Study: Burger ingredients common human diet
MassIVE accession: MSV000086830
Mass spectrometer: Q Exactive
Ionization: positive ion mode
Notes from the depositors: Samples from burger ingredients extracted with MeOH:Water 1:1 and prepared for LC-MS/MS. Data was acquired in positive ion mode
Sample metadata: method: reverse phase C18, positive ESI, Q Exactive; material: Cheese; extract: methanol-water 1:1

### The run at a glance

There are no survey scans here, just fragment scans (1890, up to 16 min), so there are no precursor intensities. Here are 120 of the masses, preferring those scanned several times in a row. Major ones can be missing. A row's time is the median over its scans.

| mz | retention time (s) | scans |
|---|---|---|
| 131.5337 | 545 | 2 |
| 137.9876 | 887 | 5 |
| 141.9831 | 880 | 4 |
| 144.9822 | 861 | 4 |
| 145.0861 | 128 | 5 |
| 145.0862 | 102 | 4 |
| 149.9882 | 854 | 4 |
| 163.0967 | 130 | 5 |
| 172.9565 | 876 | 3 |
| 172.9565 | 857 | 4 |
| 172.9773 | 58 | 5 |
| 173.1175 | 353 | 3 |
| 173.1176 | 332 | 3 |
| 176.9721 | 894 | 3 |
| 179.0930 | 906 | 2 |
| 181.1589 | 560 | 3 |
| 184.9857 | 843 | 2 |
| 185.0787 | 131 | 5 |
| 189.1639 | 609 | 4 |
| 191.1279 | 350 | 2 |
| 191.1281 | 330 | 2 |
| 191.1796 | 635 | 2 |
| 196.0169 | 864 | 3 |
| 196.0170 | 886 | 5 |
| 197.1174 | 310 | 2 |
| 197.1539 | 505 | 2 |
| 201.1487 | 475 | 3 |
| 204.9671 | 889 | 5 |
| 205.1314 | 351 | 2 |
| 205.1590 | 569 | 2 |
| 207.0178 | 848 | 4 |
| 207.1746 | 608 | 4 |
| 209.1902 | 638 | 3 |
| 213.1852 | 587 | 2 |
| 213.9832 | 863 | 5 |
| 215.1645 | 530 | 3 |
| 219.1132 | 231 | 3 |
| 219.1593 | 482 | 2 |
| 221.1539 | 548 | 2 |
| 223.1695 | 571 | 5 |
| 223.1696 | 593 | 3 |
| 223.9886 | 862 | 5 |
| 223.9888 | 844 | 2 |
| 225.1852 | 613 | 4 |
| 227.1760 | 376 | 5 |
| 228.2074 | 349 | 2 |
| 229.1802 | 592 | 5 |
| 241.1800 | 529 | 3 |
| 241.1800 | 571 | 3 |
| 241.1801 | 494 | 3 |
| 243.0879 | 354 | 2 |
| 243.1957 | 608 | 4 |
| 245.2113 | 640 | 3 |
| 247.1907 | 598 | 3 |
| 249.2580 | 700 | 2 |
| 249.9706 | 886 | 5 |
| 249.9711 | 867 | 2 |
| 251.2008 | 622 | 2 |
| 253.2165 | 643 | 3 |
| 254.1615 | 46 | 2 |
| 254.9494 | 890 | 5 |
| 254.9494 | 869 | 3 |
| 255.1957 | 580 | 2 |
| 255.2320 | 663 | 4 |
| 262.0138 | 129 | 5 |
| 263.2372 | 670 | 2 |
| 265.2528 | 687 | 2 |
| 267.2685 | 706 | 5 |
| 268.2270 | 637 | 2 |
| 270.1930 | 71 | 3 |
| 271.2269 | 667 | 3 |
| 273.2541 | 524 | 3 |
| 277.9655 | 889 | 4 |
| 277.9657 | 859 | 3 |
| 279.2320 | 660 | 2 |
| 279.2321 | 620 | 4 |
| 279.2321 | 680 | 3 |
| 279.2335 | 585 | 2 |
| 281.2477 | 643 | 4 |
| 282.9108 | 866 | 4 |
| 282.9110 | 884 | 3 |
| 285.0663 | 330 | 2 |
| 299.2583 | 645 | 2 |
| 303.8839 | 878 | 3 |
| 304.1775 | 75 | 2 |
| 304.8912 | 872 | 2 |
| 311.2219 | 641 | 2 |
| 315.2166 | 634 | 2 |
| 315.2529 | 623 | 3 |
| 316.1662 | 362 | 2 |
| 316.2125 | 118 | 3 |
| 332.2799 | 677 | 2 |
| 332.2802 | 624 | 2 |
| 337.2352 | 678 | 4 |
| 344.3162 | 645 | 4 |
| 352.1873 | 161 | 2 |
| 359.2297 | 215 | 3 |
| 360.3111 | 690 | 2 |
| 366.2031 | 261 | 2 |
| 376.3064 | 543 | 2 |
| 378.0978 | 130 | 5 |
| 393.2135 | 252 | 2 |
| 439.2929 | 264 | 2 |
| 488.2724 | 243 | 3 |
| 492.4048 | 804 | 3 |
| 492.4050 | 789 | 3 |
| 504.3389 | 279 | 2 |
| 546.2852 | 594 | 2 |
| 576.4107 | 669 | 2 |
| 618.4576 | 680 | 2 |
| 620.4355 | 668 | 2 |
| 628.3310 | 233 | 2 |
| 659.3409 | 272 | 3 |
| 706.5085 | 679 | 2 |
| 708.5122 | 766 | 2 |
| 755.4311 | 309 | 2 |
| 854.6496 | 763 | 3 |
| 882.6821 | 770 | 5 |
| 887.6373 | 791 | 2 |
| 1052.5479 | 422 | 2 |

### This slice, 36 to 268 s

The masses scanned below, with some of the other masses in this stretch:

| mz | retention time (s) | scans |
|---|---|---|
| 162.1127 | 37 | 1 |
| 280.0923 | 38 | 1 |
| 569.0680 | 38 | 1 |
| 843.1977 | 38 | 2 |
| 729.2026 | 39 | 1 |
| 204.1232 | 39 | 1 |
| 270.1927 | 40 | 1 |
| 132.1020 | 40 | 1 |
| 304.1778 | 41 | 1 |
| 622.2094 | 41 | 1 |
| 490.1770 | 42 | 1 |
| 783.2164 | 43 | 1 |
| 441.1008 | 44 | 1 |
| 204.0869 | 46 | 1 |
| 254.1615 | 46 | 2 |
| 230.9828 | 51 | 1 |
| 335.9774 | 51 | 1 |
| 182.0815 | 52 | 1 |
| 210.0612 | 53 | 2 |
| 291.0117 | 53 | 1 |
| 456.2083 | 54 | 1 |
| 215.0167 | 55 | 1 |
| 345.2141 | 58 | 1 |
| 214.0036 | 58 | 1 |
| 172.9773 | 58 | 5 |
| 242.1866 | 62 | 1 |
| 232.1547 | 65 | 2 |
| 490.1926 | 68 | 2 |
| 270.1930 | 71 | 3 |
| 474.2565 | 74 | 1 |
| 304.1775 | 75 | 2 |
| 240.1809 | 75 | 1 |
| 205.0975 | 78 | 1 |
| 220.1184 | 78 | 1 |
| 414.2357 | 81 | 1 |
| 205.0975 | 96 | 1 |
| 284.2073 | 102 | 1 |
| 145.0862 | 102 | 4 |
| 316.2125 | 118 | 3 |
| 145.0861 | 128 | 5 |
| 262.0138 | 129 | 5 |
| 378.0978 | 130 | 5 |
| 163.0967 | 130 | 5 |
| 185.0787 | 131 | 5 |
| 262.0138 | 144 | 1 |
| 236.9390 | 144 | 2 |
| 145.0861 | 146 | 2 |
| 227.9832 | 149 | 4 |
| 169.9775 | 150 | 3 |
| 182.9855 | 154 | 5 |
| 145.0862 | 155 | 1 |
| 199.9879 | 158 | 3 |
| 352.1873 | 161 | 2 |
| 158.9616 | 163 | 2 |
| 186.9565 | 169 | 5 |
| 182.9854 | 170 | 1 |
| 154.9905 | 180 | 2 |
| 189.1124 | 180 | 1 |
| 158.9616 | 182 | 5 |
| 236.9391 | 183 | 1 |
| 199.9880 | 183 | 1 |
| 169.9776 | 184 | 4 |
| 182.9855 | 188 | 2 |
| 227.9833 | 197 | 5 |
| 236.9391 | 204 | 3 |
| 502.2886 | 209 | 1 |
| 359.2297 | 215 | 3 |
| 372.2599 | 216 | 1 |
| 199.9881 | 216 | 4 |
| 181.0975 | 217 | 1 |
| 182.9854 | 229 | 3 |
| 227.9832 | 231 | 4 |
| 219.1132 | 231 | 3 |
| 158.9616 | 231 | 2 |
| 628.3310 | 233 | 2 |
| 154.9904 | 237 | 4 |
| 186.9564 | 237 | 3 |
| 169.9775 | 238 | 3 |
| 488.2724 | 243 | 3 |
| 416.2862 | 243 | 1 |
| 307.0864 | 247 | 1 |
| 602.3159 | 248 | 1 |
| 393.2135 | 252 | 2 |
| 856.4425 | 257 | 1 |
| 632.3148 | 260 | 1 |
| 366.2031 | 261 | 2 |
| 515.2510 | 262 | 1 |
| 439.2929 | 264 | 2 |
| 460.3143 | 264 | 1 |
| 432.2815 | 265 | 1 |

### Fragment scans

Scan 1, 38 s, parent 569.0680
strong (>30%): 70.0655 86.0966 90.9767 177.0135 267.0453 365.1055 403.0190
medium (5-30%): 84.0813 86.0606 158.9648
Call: Small ions: 86.0966 C5H12N+, 86.0606 C4H8NO+, 84.0813 C5H10N+, 70.0655 C4H8N+. No formula scored well. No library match.

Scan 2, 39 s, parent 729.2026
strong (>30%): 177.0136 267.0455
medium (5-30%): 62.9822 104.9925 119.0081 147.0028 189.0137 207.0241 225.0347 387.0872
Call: No formula scored well. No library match.

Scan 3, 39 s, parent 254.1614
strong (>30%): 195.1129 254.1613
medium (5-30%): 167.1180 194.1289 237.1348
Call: Tentatively Verpacamide A, NC(N)=NCCCC1NC(=O)C2CCCN2C1=O or a related isomer (C11H19N5O2, [M+H]+).
Peak formulas, by exact mass: 167.1180 = C9H15N2O+; 194.1289 = C10H16N3O+; 195.1129 = C10H15N2O2+; 237.1348 = C11H17N4O2+; 254.1613 = C11H20N5O2+ precursor

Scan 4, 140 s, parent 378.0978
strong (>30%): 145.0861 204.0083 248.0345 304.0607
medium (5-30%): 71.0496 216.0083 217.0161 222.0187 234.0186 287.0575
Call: Small ions: 145.0861 C7H13O3+, 71.0496 C4H7O+. Ranked ion formulas (unconfirmed): C13H20N3O8S+ 0.09. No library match.

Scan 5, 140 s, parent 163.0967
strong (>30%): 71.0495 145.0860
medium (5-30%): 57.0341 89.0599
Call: The ion is C7H15O4+.
Peak formulas, by exact mass: 57.0341 = C3H5O+; 71.0495 = C4H7O+; 89.0599 = C4H9O2+; 145.0860 = C7H13O3+

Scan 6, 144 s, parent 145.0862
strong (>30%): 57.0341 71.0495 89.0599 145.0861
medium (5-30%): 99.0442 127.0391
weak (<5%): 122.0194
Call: The ion is C7H13O3+.
Peak formulas, by exact mass: 57.0341 = C3H5O+; 71.0495 = C4H7O+; 89.0599 = C4H9O2+; 99.0442 = C5H7O2+; 145.0861 = C7H13O3+ precursor

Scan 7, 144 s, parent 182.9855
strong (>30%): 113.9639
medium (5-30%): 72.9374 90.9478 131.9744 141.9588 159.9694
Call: Reads as inorganic or metal-containing ion.

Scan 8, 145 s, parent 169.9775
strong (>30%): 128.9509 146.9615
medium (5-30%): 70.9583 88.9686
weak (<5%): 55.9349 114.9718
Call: Reads as inorganic or metal-containing ion.

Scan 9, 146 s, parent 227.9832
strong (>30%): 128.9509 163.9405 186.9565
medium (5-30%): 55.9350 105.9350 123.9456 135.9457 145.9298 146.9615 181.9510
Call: Reads as inorganic or metal-containing ion.

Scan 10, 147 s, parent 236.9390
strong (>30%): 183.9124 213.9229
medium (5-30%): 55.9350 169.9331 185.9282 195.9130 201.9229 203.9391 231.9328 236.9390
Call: Reads as inorganic or metal-containing ion.

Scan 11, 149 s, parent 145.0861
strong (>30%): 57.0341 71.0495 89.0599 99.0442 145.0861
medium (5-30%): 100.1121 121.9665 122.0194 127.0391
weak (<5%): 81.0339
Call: The ion is C7H13O3+.
Ranked candidates: 1-butyrylglycerol, CCCC(=O)OCC(O)CO as [M+H-H2O]+, p=0.21; 3-oxopropyl butanoate, CCCC(=O)OCCC=O as [M+H]+, p=0.03; something else, p=0.76
Peak formulas, by exact mass: 57.0341 = C3H5O+; 71.0495 = C4H7O+; 81.0339 = C5H5O+; 89.0599 = C4H9O2+; 99.0442 = C5H7O2+; 145.0861 = C7H13O3+ precursor

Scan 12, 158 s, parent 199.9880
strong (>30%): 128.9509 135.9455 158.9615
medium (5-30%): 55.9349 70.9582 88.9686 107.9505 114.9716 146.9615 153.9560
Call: Reads as inorganic or metal-containing ion.

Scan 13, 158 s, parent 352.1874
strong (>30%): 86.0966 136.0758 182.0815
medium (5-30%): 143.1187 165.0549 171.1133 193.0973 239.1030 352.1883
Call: C17H26N3O5+; most likely C17H25N3O5 as [M+H]+. No structure assigned.
Ranked candidates for C17H25N3O5 [M+H]+: Leu-Gly-Tyr, CC(C)CC(N)C(=O)NCC(=O)NC(Cc1ccc(O)cc1)C(=O)O, p=0.51; Ile-Gly-Tyr, CCC(C)C(N)C(=O)NCC(=O)NC(Cc1ccc(O)cc1)C(=O)O, p=0.07; Gly-Leu-Tyr, CC(C)CC(NC(=O)CN)C(=O)NC(Cc1ccc(O)cc1)C(=O)O, p=0.04; something else, p=0.38
Peak formulas, by exact mass: 86.0966 = C5H12N+; 136.0758 = C8H10NO+; 143.1187 = C7H15N2O+; 165.0549 = C9H9O3+; 171.1133 = C8H15N2O2+; 182.0815 = C9H12NO3+; 193.0973 = C10H13N2O2+; 239.1030 = C11H15N2O4+; 352.1883 = C17H26N3O5+ precursor

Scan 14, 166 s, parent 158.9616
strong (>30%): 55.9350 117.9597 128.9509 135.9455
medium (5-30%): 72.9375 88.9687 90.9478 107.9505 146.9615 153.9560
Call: Reads as salt cluster ion.

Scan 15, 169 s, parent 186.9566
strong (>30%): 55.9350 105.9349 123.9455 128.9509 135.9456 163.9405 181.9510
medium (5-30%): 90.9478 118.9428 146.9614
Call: Reads as inorganic or metal-containing ion.

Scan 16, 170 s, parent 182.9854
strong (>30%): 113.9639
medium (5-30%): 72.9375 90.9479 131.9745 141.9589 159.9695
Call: Reads as inorganic or metal-containing ion.

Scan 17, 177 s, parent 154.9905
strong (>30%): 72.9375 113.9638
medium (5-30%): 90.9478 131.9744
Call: Reads as inorganic or metal-containing ion.

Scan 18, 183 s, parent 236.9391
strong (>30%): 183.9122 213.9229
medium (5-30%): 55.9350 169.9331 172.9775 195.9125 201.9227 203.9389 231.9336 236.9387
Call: Reads as inorganic or metal-containing ion.

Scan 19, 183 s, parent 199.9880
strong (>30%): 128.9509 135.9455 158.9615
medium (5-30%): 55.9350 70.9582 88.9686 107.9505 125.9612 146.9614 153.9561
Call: Reads as inorganic or metal-containing ion.

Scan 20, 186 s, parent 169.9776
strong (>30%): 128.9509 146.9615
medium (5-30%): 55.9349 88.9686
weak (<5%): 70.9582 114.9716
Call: Reads as inorganic or metal-containing ion.

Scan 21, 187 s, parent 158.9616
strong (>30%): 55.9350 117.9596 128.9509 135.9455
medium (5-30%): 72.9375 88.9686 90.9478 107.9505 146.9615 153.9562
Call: Reads as salt cluster ion.

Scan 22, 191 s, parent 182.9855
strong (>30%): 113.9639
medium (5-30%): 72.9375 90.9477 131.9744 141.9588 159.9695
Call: Reads as inorganic or metal-containing ion.

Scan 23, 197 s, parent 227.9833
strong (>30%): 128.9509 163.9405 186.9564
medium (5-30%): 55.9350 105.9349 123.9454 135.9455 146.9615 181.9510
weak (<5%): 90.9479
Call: Reads as inorganic or metal-containing ion.

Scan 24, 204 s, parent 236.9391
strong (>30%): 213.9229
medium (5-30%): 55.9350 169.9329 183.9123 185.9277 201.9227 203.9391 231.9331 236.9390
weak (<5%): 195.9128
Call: Reads as inorganic or metal-containing ion.

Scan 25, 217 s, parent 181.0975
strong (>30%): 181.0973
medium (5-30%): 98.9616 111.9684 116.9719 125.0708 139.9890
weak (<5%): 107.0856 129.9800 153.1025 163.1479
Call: The ion is C9H13N2O2+. This scan alone may not settle the call.

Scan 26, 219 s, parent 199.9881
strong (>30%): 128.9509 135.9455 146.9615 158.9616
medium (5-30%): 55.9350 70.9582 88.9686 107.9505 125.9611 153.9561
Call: Reads as inorganic or metal-containing ion.

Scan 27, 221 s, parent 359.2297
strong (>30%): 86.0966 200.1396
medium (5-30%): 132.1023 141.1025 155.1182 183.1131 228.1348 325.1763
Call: Tentatively Asn-Leu-Ile, CCC(C)C(NC(=O)C(CC(C)C)NC(=O)C(N)CC(N)=O)C(=O)O or a related isomer (C16H30N4O5, [M+H]+).
Peak formulas, by exact mass: 86.0966 = C5H12N+; 132.1023 = C6H14NO2+; 141.1025 = C7H13N2O+; 155.1182 = C8H15N2O+; 183.1131 = C9H15N2O2+; 200.1396 = C9H18N3O2+; 228.1348 = C10H18N3O3+

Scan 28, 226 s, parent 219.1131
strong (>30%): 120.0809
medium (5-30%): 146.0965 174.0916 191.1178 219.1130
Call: The ion is C12H15N2O2+.
Ranked candidates for C12H14N2O2 [M+H]+: Cyclo(L-Phe-Ala), CC1NC(=O)C(Cc2ccccc2)NC1=O, p=0.46; something else, p=0.54
Peak formulas, by exact mass: 120.0809 = C8H10N+; 146.0965 = C10H12N+; 174.0916 = C11H12NO+; 191.1178 = C11H15N2O+; 219.1130 = C12H15N2O2+ precursor

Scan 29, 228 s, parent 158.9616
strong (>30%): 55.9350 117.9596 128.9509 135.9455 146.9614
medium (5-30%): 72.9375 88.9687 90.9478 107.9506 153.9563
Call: Reads as salt cluster ion.

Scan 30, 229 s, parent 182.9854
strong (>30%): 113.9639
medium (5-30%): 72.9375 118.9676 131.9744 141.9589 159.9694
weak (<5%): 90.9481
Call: Reads as inorganic or metal-containing ion.

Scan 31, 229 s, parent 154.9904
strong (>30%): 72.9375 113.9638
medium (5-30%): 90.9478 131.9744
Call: Reads as inorganic or metal-containing ion.

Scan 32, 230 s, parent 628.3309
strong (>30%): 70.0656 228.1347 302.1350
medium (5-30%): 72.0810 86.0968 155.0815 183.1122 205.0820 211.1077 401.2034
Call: C27H46N7O10+; most likely C27H45N7O10 as [M+H]+. No structure assigned.
Peak formulas, by exact mass: 70.0656 = C4H8N+; 72.0810 = C4H10N+; 86.0968 = C5H12N+; 155.0815 = C7H11N2O2+; 183.1122 = C9H15N2O2+; 205.0820 = C7H13N2O5+; 211.1077 = C10H15N2O3+; 228.1347 = C10H18N3O3+; 302.1350 = C12H20N3O6+; 401.2034 = C17H29N4O7+

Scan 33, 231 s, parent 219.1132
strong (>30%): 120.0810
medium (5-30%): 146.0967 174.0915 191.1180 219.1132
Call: The ion is C12H15N2O2+. Likely class: Carboxylic acids and derivatives.
Ranked candidates for C12H14N2O2 [M+H]+: Cyclo(L-Phe-Ala), CC1NC(=O)C(Cc2ccccc2)NC1=O, p=0.46; something else, p=0.54
Peak formulas, by exact mass: 120.0810 = C8H10N+; 146.0967 = C10H12N+; 174.0915 = C11H12NO+; 191.1180 = C11H15N2O+; 219.1132 = C12H15N2O2+ precursor

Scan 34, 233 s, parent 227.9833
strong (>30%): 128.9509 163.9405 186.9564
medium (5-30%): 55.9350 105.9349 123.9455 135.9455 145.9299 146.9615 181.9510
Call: Reads as inorganic or metal-containing ion.

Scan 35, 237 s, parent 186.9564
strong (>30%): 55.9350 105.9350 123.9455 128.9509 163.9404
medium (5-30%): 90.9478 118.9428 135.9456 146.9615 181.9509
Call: Reads as inorganic or metal-containing ion.

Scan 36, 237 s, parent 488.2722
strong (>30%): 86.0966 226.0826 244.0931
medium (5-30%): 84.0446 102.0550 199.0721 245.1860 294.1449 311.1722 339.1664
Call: C21H38N5O8+; most likely C21H37N5O8 as [M+H]+. No structure assigned. Likely class: Polypeptides.
Peak formulas, by exact mass: 84.0446 = C4H6NO+; 86.0966 = C5H12N+; 102.0550 = C4H8NO2+; 199.0721 = C8H11N2O4+; 226.0826 = C9H12N3O4+; 244.0931 = C9H14N3O5+; 245.1860 = C12H25N2O3+; 294.1449 = C14H20N3O4+; 311.1722 = C14H23N4O4+; 339.1664 = C15H23N4O5+

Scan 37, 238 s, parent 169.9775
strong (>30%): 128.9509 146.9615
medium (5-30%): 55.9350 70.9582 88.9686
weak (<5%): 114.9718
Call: Reads as inorganic or metal-containing ion.

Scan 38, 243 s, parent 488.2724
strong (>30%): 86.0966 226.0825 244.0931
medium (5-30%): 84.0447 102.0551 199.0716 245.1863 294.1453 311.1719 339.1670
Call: C21H38N5O8+; most likely C21H37N5O8 as [M+H]+. No structure assigned.
Peak formulas, by exact mass: 84.0447 = C4H6NO+; 86.0966 = C5H12N+; 102.0551 = C4H8NO2+; 199.0716 = C8H11N2O4+; 226.0825 = C9H12N3O4+; 244.0931 = C9H14N3O5+; 245.1863 = C12H25N2O3+; 294.1453 = C14H20N3O4+; 311.1719 = C14H23N4O4+; 339.1670 = C15H23N4O5+

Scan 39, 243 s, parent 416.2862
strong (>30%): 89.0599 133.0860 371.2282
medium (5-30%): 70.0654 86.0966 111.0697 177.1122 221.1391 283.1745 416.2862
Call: C18H42NO9+; most likely C18H38O9 as [M+NH4]+. No structure assigned.
Ranked candidates for C18H38O9 [M+NH4]+: 3,6,9,12,15,18,21,24-octaoxahexacosan-1-ol, CCOCCOCCOCCOCCOCCOCCOCCOCCO, p=0.41; something else, p=0.59
Peak formulas, by exact mass: 89.0599 = C4H9O2+; 133.0860 = C6H13O3+; 177.1122 = C8H17O4+; 221.1391 = C10H21O5+; 283.1745 = C12H27O7+; 371.2282 = C16H35O9+; 416.2862 = C18H42NO9+ precursor

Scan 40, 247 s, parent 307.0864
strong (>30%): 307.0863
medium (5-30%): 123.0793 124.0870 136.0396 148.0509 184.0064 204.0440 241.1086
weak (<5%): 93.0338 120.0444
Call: [M+H]+ of C13H14N4O3S, probably Cc1cc(C)nc(NS(=O)(=O)c2ccc(NC=O)cc2)n1.
Ranked candidates for C13H14N4O3S [M+H]+: Cc1cc(C)nc(NS(=O)(=O)c2ccc(NC=O)cc2)n1, p=0.73; something else, p=0.27
Peak formulas, by exact mass: 93.0338 = C6H5O+; 120.0444 = C7H6NO+ from *c1ccc(NC=O)cc1; 123.0793 = C6H9N3+•; 124.0870 = C6H10N3+ from *Nc1nc(C)cc(C)n1; 136.0396 = C7H6NO2+; 148.0509 = C7H6N3O+; 184.0064 = C7H6NO3S+ from *S(=O)(=O)c1ccc(NC=O)cc1; 204.0440 = C6H10N3O3S+; 241.1086 = C13H13N4O+; 307.0863 = C13H15N4O3S+ precursor

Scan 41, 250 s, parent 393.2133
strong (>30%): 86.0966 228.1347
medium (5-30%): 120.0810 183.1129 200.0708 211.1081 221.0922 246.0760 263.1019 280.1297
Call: Tentatively Leu-Asn-Phe, CC(C)CC(N)C(=O)NC(CC(N)=O)C(=O)NC(Cc1ccccc1)C(=O)O or a related isomer (C19H28N4O5, [M+H]+).
Ranked candidates for C19H28N4O5 [M+H]+: Leu-Asn-Phe, CC(C)CC(N)C(=O)NC(CC(N)=O)C(=O)NC(Cc1ccccc1)C(=O)O, p=0.30; Ile-Asn-Phe, CCC(C)C(N)C(=O)NC(CC(N)=O)C(=O)NC(Cc1ccccc1)C(=O)O, p=0.10; something else, p=0.60
Peak formulas, by exact mass: 86.0966 = C5H12N+; 120.0810 = C8H10N+; 183.1129 = C9H15N2O2+; 200.0708 = C12H10NO2+; 211.1081 = C10H15N2O3+; 221.0922 = C11H13N2O3+; 228.1347 = C10H18N3O3+; 246.0760 = C13H12NO4+; 280.1297 = C13H18N3O4+

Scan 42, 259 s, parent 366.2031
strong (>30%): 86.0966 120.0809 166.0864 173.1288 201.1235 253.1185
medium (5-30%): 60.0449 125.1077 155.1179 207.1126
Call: C18H28N3O5+; most likely C18H27N3O5 as [M+H]+. No structure assigned.
Ranked candidates for C18H27N3O5 [M+H]+: Ile-Ser-Phe, CCC(C)C(N)C(=O)NC(CO)C(=O)NC(Cc1ccccc1)C(=O)O, p=0.50; Leu-Ser-Phe, CC(C)CC(N)C(=O)NC(CO)C(=O)NC(Cc1ccccc1)C(=O)O, p=0.12; something else, p=0.38
Peak formulas, by exact mass: 60.0449 = C2H6NO+; 86.0966 = C5H12N+; 120.0809 = C8H10N+; 125.1077 = C7H13N2+; 155.1179 = C8H15N2O+; 166.0864 = C9H12NO2+; 173.1288 = C8H17N2O2+; 201.1235 = C9H17N2O3+; 207.1126 = C11H15N2O2+; 253.1185 = C12H17N2O4+

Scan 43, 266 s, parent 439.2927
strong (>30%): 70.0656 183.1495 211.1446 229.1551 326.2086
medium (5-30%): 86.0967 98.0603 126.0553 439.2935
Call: C22H39N4O5+; most likely C22H38N4O5 as [M+H]+. No structure assigned. Likely class: Polypeptides.
Ranked candidates for C22H38N4O5 [M+H]+: CC(C)CC(N)C(=O)N1CCCC1C(=O)N1CCCC1C(=O)NC(CC(C)C)C(=O)O, p=0.04; CCC(C)C(NC(=O)C1CCCN1C(=O)C1CCCN1C(=O)C(N)CC(C)C)C(=O)O (in silico), p=0.04; CCC(C)C(N)C(=O)N1CCCC1C(=O)N1CCCC1C(=O)NC(C(=O)O)C(C)CC (in silico), p=0.03; CCC(C)C(N)C(=O)N1CCCC1C(=O)N1CCCC1C(=O)NC(CC(C)C)C(=O)O (in silico), p=0.03; something else, p=0.86
Peak formulas, by exact mass: 70.0656 = C4H8N+; 86.0967 = C5H12N+; 98.0603 = C5H8NO+; 126.0553 = C6H8NO2+; 183.1495 = C10H19N2O+; 211.1446 = C11H19N2O2+; 229.1551 = C11H21N2O3+; 326.2086 = C16H28N3O4+; 439.2935 = C22H39N4O5+ precursor

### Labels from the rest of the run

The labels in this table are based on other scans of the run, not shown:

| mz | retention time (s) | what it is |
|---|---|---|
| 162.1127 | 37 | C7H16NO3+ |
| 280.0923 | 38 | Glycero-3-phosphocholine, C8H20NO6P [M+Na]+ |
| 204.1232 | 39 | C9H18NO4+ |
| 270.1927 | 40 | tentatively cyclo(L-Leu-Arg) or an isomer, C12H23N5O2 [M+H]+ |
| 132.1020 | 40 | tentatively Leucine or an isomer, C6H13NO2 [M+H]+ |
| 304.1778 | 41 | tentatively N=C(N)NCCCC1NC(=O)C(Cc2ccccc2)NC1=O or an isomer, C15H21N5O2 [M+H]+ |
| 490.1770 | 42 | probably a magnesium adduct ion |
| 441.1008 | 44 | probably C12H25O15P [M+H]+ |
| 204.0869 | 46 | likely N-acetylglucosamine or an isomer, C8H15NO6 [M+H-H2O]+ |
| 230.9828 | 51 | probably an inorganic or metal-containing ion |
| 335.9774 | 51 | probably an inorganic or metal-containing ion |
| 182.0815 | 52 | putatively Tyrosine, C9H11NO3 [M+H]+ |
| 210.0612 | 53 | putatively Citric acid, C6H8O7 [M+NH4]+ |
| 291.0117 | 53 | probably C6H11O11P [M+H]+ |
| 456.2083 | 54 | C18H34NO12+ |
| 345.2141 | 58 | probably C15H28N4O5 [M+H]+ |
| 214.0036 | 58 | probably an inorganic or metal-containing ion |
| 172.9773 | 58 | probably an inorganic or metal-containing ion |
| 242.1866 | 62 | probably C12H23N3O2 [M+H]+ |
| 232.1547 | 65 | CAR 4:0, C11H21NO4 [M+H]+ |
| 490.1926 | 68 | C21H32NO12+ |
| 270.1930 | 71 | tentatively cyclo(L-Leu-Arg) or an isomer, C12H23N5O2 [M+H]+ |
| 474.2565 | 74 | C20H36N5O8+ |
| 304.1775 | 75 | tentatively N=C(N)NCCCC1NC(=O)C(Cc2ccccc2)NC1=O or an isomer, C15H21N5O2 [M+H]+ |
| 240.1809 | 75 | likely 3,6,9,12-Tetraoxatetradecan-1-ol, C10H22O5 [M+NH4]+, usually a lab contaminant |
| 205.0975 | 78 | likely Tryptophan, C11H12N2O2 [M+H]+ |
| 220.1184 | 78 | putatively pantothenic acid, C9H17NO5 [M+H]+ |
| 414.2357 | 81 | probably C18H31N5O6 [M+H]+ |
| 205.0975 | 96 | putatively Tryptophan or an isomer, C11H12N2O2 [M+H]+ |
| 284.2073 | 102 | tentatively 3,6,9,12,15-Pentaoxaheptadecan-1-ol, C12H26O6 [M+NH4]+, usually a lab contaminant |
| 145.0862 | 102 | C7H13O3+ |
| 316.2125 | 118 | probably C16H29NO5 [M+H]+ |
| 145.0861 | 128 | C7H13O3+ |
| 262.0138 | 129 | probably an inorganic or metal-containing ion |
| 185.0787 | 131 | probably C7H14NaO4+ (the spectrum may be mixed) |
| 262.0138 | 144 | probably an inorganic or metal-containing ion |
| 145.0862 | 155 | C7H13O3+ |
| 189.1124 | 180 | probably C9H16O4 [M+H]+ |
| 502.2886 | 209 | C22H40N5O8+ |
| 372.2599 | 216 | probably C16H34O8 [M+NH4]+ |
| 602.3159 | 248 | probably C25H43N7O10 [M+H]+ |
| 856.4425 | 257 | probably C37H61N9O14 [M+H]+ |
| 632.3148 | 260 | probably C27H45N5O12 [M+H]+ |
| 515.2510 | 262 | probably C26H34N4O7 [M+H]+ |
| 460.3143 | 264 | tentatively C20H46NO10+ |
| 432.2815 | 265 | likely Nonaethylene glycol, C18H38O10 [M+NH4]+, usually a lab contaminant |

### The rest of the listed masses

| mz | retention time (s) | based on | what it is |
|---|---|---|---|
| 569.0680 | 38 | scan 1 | unknown |
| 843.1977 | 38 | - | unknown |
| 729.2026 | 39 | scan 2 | unknown |
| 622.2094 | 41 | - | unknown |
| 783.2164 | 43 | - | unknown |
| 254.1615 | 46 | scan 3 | tentatively Verpacamide A or an isomer, C11H19N5O2 [M+H]+ |
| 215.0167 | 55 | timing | probably [M+Na]+ of the molecule that gives 210.0612 (putatively Citric acid) |
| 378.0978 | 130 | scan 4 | unknown |
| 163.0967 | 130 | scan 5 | C7H15O4+ |
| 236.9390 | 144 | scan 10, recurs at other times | probably an inorganic or metal-containing ion (perhaps background, or a peak's tail) |
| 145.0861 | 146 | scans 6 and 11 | C7H13O3+ |
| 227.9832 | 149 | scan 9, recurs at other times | probably an inorganic or metal-containing ion (perhaps background, or a peak's tail) |
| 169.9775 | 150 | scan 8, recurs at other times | probably an inorganic or metal-containing ion (perhaps background, or a peak's tail) |
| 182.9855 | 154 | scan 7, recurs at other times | probably an inorganic or metal-containing ion (perhaps background, or a peak's tail) |
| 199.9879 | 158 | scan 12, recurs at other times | probably an inorganic or metal-containing ion (perhaps background, or a peak's tail) |
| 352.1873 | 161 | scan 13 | probably C17H25N3O5 [M+H]+ |
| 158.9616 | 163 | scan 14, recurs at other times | probably a salt cluster ion (perhaps background, or a peak's tail) |
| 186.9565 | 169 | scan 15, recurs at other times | probably an inorganic or metal-containing ion (perhaps background, or a peak's tail) |
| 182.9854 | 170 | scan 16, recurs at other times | probably an inorganic or metal-containing ion (perhaps background, or a peak's tail) |
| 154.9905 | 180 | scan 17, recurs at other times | probably an inorganic or metal-containing ion (perhaps background, or a peak's tail) |
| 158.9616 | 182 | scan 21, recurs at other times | probably a salt cluster ion (perhaps background, or a peak's tail) |
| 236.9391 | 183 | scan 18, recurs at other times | probably an inorganic or metal-containing ion (perhaps background, or a peak's tail) |
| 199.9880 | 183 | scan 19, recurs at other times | probably an inorganic or metal-containing ion (perhaps background, or a peak's tail) |
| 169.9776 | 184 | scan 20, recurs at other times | probably an inorganic or metal-containing ion (perhaps background, or a peak's tail) |
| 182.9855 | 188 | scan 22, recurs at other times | probably an inorganic or metal-containing ion (perhaps background, or a peak's tail) |
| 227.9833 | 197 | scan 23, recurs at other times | probably an inorganic or metal-containing ion (perhaps background, or a peak's tail) |
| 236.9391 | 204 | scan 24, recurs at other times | probably an inorganic or metal-containing ion (perhaps background, or a peak's tail) |
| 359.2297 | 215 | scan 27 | tentatively Asn-Leu-Ile or an isomer, C16H30N4O5 [M+H]+ |
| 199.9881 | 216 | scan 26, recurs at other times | probably an inorganic or metal-containing ion (perhaps background, or a peak's tail) |
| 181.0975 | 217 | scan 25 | probably C9H13N2O2+ |
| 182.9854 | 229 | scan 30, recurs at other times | probably an inorganic or metal-containing ion (perhaps background, or a peak's tail) |
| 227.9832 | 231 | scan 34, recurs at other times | probably an inorganic or metal-containing ion (perhaps background, or a peak's tail) |
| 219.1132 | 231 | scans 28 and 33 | C12H15N2O2+ |
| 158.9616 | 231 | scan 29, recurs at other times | probably a salt cluster ion (perhaps background, or a peak's tail) |
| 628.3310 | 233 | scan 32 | probably C27H45N7O10 [M+H]+ |
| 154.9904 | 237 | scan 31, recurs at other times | probably an inorganic or metal-containing ion (perhaps background, or a peak's tail) |
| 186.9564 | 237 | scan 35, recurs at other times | probably an inorganic or metal-containing ion (perhaps background, or a peak's tail) |
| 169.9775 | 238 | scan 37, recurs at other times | probably an inorganic or metal-containing ion (perhaps background, or a peak's tail) |
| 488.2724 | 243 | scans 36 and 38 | probably C21H37N5O8 [M+H]+ |
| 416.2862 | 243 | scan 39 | probably C18H38O9 [M+NH4]+ |
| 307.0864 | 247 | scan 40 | likely Cc1cc(C)nc(NS(=O)(=O)c2ccc(NC=O)cc2)n1, C13H14N4O3S [M+H]+ |
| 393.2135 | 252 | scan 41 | tentatively Leu-Asn-Phe or an isomer, C19H28N4O5 [M+H]+ |
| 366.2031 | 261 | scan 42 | probably C18H27N3O5 [M+H]+ |
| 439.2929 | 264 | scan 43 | probably C22H38N4O5 [M+H]+ |

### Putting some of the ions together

- At 53 s, 2 masses probably come from one molecule, putatively Citric acid (C6H8O7): 210.0612 [M+NH4]+ and 215.0167 [M+Na]+.